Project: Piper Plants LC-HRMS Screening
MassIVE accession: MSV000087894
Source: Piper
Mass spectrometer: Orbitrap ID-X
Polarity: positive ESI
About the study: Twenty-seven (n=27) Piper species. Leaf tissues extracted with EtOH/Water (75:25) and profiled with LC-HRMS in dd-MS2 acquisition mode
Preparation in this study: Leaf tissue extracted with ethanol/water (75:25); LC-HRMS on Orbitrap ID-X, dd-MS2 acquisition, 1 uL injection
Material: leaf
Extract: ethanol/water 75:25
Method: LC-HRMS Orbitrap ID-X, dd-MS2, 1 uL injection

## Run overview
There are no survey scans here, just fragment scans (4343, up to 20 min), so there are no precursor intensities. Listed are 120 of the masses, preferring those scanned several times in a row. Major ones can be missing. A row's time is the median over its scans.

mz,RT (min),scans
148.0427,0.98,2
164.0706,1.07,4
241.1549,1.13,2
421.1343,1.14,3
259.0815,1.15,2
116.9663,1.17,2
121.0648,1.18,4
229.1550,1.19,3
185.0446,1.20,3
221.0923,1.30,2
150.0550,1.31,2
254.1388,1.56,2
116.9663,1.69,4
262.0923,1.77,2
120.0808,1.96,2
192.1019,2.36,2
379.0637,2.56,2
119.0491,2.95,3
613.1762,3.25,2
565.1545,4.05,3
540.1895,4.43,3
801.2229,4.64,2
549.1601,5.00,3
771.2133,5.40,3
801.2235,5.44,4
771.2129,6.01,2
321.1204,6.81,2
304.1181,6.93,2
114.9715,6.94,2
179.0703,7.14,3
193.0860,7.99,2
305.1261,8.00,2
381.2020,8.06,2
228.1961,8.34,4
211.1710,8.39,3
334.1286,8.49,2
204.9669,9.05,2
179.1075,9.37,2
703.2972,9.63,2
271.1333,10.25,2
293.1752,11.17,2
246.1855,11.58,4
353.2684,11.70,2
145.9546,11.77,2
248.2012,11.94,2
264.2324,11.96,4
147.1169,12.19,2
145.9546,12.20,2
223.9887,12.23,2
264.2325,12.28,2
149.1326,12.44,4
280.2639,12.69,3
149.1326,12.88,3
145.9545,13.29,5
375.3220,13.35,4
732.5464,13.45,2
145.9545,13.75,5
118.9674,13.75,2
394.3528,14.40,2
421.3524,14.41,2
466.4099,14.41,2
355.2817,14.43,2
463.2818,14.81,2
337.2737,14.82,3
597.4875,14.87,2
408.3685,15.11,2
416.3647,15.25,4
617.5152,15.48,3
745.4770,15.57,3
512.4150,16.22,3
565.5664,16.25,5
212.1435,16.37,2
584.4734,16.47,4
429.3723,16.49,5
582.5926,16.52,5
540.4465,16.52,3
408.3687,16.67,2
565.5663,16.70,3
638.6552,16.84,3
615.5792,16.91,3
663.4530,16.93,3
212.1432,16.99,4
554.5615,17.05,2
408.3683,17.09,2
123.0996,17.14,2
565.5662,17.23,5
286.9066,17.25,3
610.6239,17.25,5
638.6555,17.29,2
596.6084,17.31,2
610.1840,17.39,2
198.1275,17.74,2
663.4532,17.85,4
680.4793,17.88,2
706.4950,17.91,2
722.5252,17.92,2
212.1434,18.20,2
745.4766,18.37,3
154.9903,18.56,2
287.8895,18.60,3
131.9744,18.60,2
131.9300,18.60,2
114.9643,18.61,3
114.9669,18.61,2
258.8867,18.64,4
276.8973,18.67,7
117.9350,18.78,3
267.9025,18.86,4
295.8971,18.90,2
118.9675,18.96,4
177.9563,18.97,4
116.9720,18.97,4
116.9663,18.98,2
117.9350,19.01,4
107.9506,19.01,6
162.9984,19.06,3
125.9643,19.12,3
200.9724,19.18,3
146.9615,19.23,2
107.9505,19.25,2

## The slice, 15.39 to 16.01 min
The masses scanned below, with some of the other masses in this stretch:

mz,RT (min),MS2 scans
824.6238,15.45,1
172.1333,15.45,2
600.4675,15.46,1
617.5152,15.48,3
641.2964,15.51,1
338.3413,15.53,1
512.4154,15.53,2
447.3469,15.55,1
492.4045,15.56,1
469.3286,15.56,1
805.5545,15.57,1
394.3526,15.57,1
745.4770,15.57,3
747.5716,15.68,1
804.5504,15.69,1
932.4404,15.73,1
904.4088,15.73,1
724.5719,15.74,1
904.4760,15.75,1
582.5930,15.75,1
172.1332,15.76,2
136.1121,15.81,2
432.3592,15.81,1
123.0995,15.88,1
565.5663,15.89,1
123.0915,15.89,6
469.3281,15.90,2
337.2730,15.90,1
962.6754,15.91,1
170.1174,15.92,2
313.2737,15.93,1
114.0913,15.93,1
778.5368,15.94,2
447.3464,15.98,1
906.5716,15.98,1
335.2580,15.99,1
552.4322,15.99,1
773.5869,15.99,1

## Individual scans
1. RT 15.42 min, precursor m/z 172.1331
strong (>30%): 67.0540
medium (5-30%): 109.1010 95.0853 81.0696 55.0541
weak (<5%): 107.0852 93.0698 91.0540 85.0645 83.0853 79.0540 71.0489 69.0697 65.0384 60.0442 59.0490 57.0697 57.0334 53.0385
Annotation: Composition C9H18NO2+; not identified further.
Peaks:
55.0541: C4H7+
67.0540: C5H7+
81.0696: C6H9+ (C3H9NO2 lost)
95.0853: C7H11+ (C2H7NO2 lost)
109.1010: C8H13+ (CH5NO2 lost)

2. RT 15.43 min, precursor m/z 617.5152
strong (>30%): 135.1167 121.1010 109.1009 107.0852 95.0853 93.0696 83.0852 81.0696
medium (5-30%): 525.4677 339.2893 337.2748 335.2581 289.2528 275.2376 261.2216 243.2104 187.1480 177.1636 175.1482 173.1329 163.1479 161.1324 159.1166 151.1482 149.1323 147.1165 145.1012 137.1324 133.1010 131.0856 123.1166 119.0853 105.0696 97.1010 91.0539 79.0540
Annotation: Best ion formula, uncertain: C39H69O5+.
Peaks:
79.0540: C6H7+
81.0696: C6H9+
83.0852: C6H11+
91.0539: C7H7+
93.0696: C7H9+
95.0853: C7H11+
97.1010: C7H13+
105.0696: C8H9+
107.0852: C8H11+
109.1009: C8H13+
119.0853: C9H11+
121.1010: C9H13+
123.1166: C9H15+
131.0856: C10H11+
133.1010: C10H13+
135.1167: C10H15+
137.1324: C10H17+
145.1012: C11H13+
147.1165: C11H15+
149.1323: C11H17+
151.1482: C11H19+
159.1166: C12H15+
161.1324: C12H17+
163.1479: C12H19+
173.1329: C13H17+
175.1482: C13H19+
177.1636: C13H21+
187.1480: C14H19+
243.2104: C18H27+
261.2216: C18H29O+
289.2528: C20H33O+
335.2581: C21H35O3+
339.2893: C21H39O3+

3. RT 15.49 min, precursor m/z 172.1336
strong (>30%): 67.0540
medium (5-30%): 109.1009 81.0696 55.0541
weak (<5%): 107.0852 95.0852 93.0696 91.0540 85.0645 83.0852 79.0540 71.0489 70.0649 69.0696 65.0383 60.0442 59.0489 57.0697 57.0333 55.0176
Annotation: Composition C9H18NO2+; not identified further.
Peaks:
55.0541: C4H7+
67.0540: C5H7+
81.0696: C6H9+ (C3H9NO2 lost)
95.0852: C7H11+ (C2H7NO2 lost)
109.1009: C8H13+ (CH5NO2 lost)

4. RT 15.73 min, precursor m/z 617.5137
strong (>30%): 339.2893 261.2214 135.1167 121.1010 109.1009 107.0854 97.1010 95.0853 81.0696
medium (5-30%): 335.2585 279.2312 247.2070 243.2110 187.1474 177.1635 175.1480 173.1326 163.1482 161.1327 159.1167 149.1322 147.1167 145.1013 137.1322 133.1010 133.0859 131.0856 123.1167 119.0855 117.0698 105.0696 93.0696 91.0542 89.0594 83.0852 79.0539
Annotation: Best ion formula, uncertain: C39H69O5+.
Peaks:
79.0539: C6H7+
81.0696: C6H9+
83.0852: C6H11+
91.0542: C7H7+
93.0696: C7H9+
95.0853: C7H11+
97.1010: C7H13+
105.0696: C8H9+
107.0854: C8H11+
109.1009: C8H13+
117.0698: C9H9+
119.0855: C9H11+
121.1010: C9H13+
123.1167: C9H15+
131.0856: C10H11+
133.1010: C10H13+
135.1167: C10H15+
137.1322: C10H17+
145.1013: C11H13+
147.1167: C11H15+
149.1322: C11H17+
159.1167: C12H15+
161.1327: C12H17+
163.1482: C12H19+
173.1326: C13H17+
175.1480: C13H19+
177.1635: C13H21+
187.1474: C14H19+
243.2110: C18H27+
261.2214: C18H29O+
279.2312: C18H31O2+
335.2585: C21H35O3+
339.2893: C21H39O3+

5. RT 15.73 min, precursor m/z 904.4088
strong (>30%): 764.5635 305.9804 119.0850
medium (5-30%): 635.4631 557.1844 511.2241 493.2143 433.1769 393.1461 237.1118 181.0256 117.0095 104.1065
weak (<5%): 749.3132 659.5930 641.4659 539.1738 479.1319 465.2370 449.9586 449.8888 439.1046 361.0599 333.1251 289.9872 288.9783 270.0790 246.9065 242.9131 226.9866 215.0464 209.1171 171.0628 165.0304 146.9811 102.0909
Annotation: Fragments with one fitting formula: 119.0850 C9H11+, 104.1065 C5H14NO+. No formula scored well. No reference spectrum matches.

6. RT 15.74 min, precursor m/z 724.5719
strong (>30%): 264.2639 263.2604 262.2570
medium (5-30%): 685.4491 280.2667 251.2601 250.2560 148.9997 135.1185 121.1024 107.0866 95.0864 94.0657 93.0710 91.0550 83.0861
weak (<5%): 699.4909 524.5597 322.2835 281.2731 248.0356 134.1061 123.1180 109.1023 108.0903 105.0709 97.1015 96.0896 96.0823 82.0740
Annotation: Best ion formula, uncertain: C42H78NO8+. Another ion of the same compound would help confirm this. Much of the strong signal is not assigned to this ion.

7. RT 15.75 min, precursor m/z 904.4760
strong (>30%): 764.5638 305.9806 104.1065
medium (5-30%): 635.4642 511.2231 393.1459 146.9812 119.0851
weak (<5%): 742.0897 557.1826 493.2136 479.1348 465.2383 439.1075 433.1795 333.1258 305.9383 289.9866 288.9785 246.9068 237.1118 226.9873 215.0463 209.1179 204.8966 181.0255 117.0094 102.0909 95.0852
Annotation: Fragments with one fitting formula: 119.0851 C9H11+, 104.1065 C5H14NO+. No formula scored well. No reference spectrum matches.

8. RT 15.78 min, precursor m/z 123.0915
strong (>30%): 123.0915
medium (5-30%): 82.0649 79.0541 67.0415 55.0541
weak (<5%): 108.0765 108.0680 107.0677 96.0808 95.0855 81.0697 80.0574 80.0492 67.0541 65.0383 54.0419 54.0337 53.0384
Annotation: Formula C7H10N2, ion [M+H]+. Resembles 2,3,5-Trimethylpyrazine (Cc1cnc(C)c(C)n1) but not peak for peak; possibly an isomer. (Organoheterocyclic compounds / Diazines).
Peaks:
53.0384: C4H5+ (C3H6N2 lost)
54.0337: C3H4N+ (C4H7N lost)
55.0541: C4H7+ (C3H4N2 lost)
80.0492: C5H6N+ (C2H5N lost)
82.0649: C5H8N+ (C2H3N lost)
96.0808: C6H10N+ (HCN lost)
123.0915: C7H11N2+ (precursor)

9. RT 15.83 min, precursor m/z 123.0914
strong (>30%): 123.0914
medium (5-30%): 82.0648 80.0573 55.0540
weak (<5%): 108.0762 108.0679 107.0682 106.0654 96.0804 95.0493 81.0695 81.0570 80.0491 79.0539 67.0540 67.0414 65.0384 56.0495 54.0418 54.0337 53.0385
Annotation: Formula C7H10N2, ion [M+H]+. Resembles 2,3,5-Trimethylpyrazine (c1(C)ncc(C)nc1C) but not peak for peak; possibly an isomer. (Organoheterocyclic compounds / Diazines).
Peaks:
53.0385: C4H5+ (C3H6N2 lost)
54.0337: C3H4N+ (C4H7N lost)
55.0540: C4H7+ (C3H4N2 lost)
56.0495: C3H6N+ (C4H5N lost)
80.0491: C5H6N+ (C2H5N lost)
82.0648: C5H8N+ (C2H3N lost)
96.0804: C6H10N+ (HCN lost)
108.0679: C6H8N2+•
123.0914: C7H11N2+ (precursor)

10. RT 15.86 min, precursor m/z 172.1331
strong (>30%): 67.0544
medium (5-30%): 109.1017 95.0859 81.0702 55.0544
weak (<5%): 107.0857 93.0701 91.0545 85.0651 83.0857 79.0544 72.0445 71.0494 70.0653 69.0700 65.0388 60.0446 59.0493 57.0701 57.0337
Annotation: Composition C9H18NO2+; not identified further.
Peaks:
55.0544: C4H7+
59.0493: C3H7O+
67.0544: C5H7+
81.0702: C6H9+ (C3H9NO2 lost)
95.0859: C7H11+ (C2H7NO2 lost)
109.1017: C8H13+ (CH5NO2 lost)

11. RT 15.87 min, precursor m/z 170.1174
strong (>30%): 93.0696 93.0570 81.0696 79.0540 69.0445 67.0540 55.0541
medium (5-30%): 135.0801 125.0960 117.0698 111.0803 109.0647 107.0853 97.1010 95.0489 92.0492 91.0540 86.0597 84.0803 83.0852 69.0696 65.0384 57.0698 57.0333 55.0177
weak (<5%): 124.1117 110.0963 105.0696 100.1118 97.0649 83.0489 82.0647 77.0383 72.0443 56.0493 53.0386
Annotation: Composition C9H16NO2+; not identified further.
Peaks:
55.0177: C3H3O+
55.0541: C4H7+
57.0333: C3H5O+
57.0698: C4H9+
65.0384: C5H5+
67.0540: C5H7+
69.0696: C5H9+
79.0540: C6H7+ (C3H9NO2 lost)
81.0696: C6H9+ (C3H7NO2 lost)
83.0489: C5H7O+ (C4H9NO lost)
83.0852: C6H11+ (C3H5NO2 lost)
84.0803: C5H10N+ (C4H6O2 lost)
86.0597: C4H8NO+ (C5H8O lost)
91.0540: C7H7+
92.0492: C6H6N+
93.0570: C6H7N+•
93.0696: C7H9+ (C2H7NO2 lost)
95.0489: C6H7O+ (C3H9NO lost)
97.1010: C7H13+ (C2H3NO2 lost)
107.0853: C8H11+ (CH5NO2 lost)
109.0647: C7H9O+ (C2H7NO lost)
111.0803: C7H11O+ (C2H5NO lost)
117.0698: C9H9+ (2 H2O + NH3 lost)
125.0960: C8H13O+ (CH3NO lost)
135.0801: C9H11O+ (H2O + NH3 lost)
Chance of each structure for C9H15NO2 [M+H]+:
0.10 azecane-2,10-dione, O=C1CCCCCCCC(=O)N1
0.90 other

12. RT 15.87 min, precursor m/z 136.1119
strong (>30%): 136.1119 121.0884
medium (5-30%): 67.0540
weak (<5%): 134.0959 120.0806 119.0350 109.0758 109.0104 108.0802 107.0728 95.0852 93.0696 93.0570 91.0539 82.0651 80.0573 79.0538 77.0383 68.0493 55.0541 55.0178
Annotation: Composition C9H14N+; not identified further.
Peaks:
55.0541: C4H7+ (C5H7N lost)
67.0540: C5H7+ (C4H7N lost)
68.0493: C4H6N+ (C5H8 lost)
79.0538: C6H7+ (C3H7N lost)
91.0539: C7H7+ (C2H7N lost)
93.0696: C7H9+ (C2H5N lost)
120.0806: C8H10N+ (CH4 lost)
121.0884: C8H11N+•
136.1119: C9H14N+ (precursor)

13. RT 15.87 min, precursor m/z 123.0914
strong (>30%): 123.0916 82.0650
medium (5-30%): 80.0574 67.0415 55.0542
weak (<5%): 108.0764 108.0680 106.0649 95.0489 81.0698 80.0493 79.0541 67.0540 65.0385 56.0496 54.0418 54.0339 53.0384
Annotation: [M+H]+ of C7H10N2. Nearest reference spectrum 2,3,5-Trimethylpyrazine, Cc1cnc(C)c(C)n1; the fit is partial, so an isomer is as likely. Belongs to Diazines.
Peaks:
53.0384: C4H5+ (C3H6N2 lost)
54.0339: C3H4N+ (C4H7N lost)
55.0542: C4H7+ (C3H4N2 lost)
56.0496: C3H6N+ (C4H5N lost)
80.0493: C5H6N+ (C2H5N lost)
82.0650: C5H8N+ (C2H3N lost)
123.0916: C7H11N2+ (precursor)

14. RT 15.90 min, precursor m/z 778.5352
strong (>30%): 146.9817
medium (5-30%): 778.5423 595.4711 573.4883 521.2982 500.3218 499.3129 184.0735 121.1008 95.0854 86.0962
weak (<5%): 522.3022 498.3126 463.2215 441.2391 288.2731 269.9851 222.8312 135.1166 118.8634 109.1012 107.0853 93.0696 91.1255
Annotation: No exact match. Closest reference: PC 34:1 ([M+Na]+ 782.5670), shifted by -4.0313 (-H4). So [M+Na]+ of C42H78NO8P. Likely change: four fewer hydrogens (two more double bonds or rings). Treat the relationship as a lead only.
Peaks:
86.0962: C5H12N+
93.0696: C7H9+
95.0854: C7H11+
107.0853: C8H11+
109.1012: C8H13+
121.1008: C9H13+
135.1166: C10H15+
146.9817: C2H5NaO4P+
441.2391: C23H38O6P+
463.2215: C23H37NaO6P+
573.4883: C37H65O4+
595.4711: C39H63O4+
778.5423: C42H78NNaO8P+ (precursor)

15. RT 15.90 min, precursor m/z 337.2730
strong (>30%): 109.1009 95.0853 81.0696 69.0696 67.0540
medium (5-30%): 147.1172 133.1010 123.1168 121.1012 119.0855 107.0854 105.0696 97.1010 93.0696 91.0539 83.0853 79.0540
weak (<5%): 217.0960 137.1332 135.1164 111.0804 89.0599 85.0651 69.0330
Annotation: Likely the lipid MG 18:2 (C21H38O4, [M+H-H2O]+).
Peaks:
67.0540: C5H7+
69.0696: C5H9+
79.0540: C6H7+
81.0696: C6H9+
83.0853: C6H11+
91.0539: C7H7+
93.0696: C7H9+
95.0853: C7H11+
97.1010: C7H13+
105.0696: C8H9+
107.0854: C8H11+
109.1009: C8H13+
111.0804: C7H11O+
119.0855: C9H11+
121.1012: C9H13+
123.1168: C9H15+
133.1010: C10H13+
135.1164: C10H15+
147.1172: C11H15+

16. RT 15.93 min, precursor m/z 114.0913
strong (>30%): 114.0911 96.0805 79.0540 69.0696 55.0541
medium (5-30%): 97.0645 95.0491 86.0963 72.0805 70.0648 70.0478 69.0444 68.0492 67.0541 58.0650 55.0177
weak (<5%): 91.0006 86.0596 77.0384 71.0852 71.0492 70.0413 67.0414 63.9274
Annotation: Composition C6H12NO+; not identified further.
Peaks:
55.0177: C3H3O+ (C3H9N lost)
55.0541: C4H7+ (C2H5NO lost)
58.0650: C3H8N+ (C3H4O lost)
67.0541: C5H7+ (CH5NO lost)
68.0492: C4H6N+ (C2H6O lost)
69.0696: C5H9+ (CH3NO lost)
70.0648: C4H8N+ (C2H4O lost)
71.0852: C5H11+ (HNCO lost)
72.0805: C4H10N+ (C2H2O lost)
79.0540: C6H7+ (H2O + NH3 lost)
86.0963: C5H12N+ (CO lost)
96.0805: C6H10N+ (H2O lost)
97.0645: C6H9O+ (NH3 lost)
114.0911: C6H12NO+ (precursor)

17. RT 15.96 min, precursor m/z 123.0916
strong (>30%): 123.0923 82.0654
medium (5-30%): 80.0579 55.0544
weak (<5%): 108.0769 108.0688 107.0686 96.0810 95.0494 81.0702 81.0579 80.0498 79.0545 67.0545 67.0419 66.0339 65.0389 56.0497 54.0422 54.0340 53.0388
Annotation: Level 3: C7H10N2 | [M+H]+ | 2,3,5-Trimethylpyrazine or isomer | Cc1cnc(C)c(C)n1. (Organoheterocyclic compounds > Diazines).
Peaks:
53.0388: C4H5+ (C3H6N2 lost)
54.0340: C3H4N+ (C4H7N lost)
55.0544: C4H7+ (C3H4N2 lost)
56.0497: C3H6N+ (C4H5N lost)
66.0339: C4H4N+ (C3H7N lost)
80.0498: C5H6N+ (C2H5N lost)
82.0654: C5H8N+ (C2H3N lost)
96.0810: C6H10N+ (HCN lost)
123.0923: C7H11N2+ (precursor)

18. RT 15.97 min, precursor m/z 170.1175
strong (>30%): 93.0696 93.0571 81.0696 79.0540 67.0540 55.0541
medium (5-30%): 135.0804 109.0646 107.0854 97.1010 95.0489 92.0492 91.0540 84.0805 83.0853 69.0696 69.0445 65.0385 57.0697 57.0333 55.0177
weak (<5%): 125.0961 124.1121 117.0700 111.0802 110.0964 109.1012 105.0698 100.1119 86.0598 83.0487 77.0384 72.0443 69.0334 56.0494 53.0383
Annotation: Composition C9H16NO2+; not identified further.
Peaks:
53.0383: C4H5+
55.0177: C3H3O+
55.0541: C4H7+
57.0333: C3H5O+
57.0697: C4H9+
65.0385: C5H5+
67.0540: C5H7+
69.0696: C5H9+
77.0384: C6H5+
79.0540: C6H7+ (C3H9NO2 lost)
81.0696: C6H9+ (C3H7NO2 lost)
83.0487: C5H7O+ (C4H9NO lost)
83.0853: C6H11+ (C3H5NO2 lost)
84.0805: C5H10N+ (C4H6O2 lost)
91.0540: C7H7+
92.0492: C6H6N+
93.0571: C6H7N+•
93.0696: C7H9+ (C2H7NO2 lost)
95.0489: C6H7O+ (C3H9NO lost)
97.1010: C7H13+ (C2H3NO2 lost)
107.0854: C8H11+ (CH5NO2 lost)
109.0646: C7H9O+ (C2H7NO lost)
111.0802: C7H11O+ (C2H5NO lost)
117.0700: C9H9+ (2 H2O + NH3 lost)
125.0961: C8H13O+ (CH3NO lost)
135.0804: C9H11O+ (H2O + NH3 lost)
Chance of each structure for C9H15NO2 [M+H]+:
0.10 azecane-2,10-dione, O=C1CCCCCCCC(=O)N1
0.90 other

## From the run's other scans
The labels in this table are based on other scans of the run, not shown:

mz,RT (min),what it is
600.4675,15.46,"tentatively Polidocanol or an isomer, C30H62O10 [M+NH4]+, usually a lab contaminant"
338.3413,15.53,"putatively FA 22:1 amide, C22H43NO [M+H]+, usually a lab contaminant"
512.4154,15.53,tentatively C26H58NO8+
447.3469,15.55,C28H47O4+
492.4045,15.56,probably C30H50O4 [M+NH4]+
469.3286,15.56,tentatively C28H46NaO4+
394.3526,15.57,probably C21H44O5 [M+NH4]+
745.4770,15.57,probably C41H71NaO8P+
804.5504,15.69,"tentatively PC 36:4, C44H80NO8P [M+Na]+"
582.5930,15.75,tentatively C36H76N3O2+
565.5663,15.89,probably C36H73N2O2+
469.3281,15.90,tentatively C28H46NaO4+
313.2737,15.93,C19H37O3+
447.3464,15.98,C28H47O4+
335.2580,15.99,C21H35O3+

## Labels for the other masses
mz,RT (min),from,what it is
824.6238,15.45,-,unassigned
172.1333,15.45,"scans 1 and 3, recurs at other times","C9H18NO2+ (perhaps background, or a peak's tail)"
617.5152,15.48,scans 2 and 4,tentatively C39H69O5+
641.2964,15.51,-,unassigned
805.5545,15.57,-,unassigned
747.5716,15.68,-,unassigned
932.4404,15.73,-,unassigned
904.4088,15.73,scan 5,unassigned
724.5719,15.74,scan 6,tentatively C42H78NO8+ (the spectrum may be mixed)
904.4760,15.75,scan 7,unassigned
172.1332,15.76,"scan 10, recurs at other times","C9H18NO2+ (perhaps background, or a peak's tail)"
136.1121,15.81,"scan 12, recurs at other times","C9H14N+ (perhaps background, or a peak's tail)"
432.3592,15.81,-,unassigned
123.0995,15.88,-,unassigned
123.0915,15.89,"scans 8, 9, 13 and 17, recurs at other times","tentatively 2,3,5-Trimethylpyrazine or an isomer, C7H10N2 [M+H]+ (perhaps background, or a peak's tail)"
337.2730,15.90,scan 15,"likely MG 18:2, C21H38O4 [M+H-H2O]+"
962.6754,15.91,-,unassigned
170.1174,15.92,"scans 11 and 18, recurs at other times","C9H16NO2+ (perhaps background, or a peak's tail)"
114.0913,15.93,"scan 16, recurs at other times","C6H12NO+ (perhaps background, or a peak's tail)"
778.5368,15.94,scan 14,probably C42H78NO8P [M+Na]+
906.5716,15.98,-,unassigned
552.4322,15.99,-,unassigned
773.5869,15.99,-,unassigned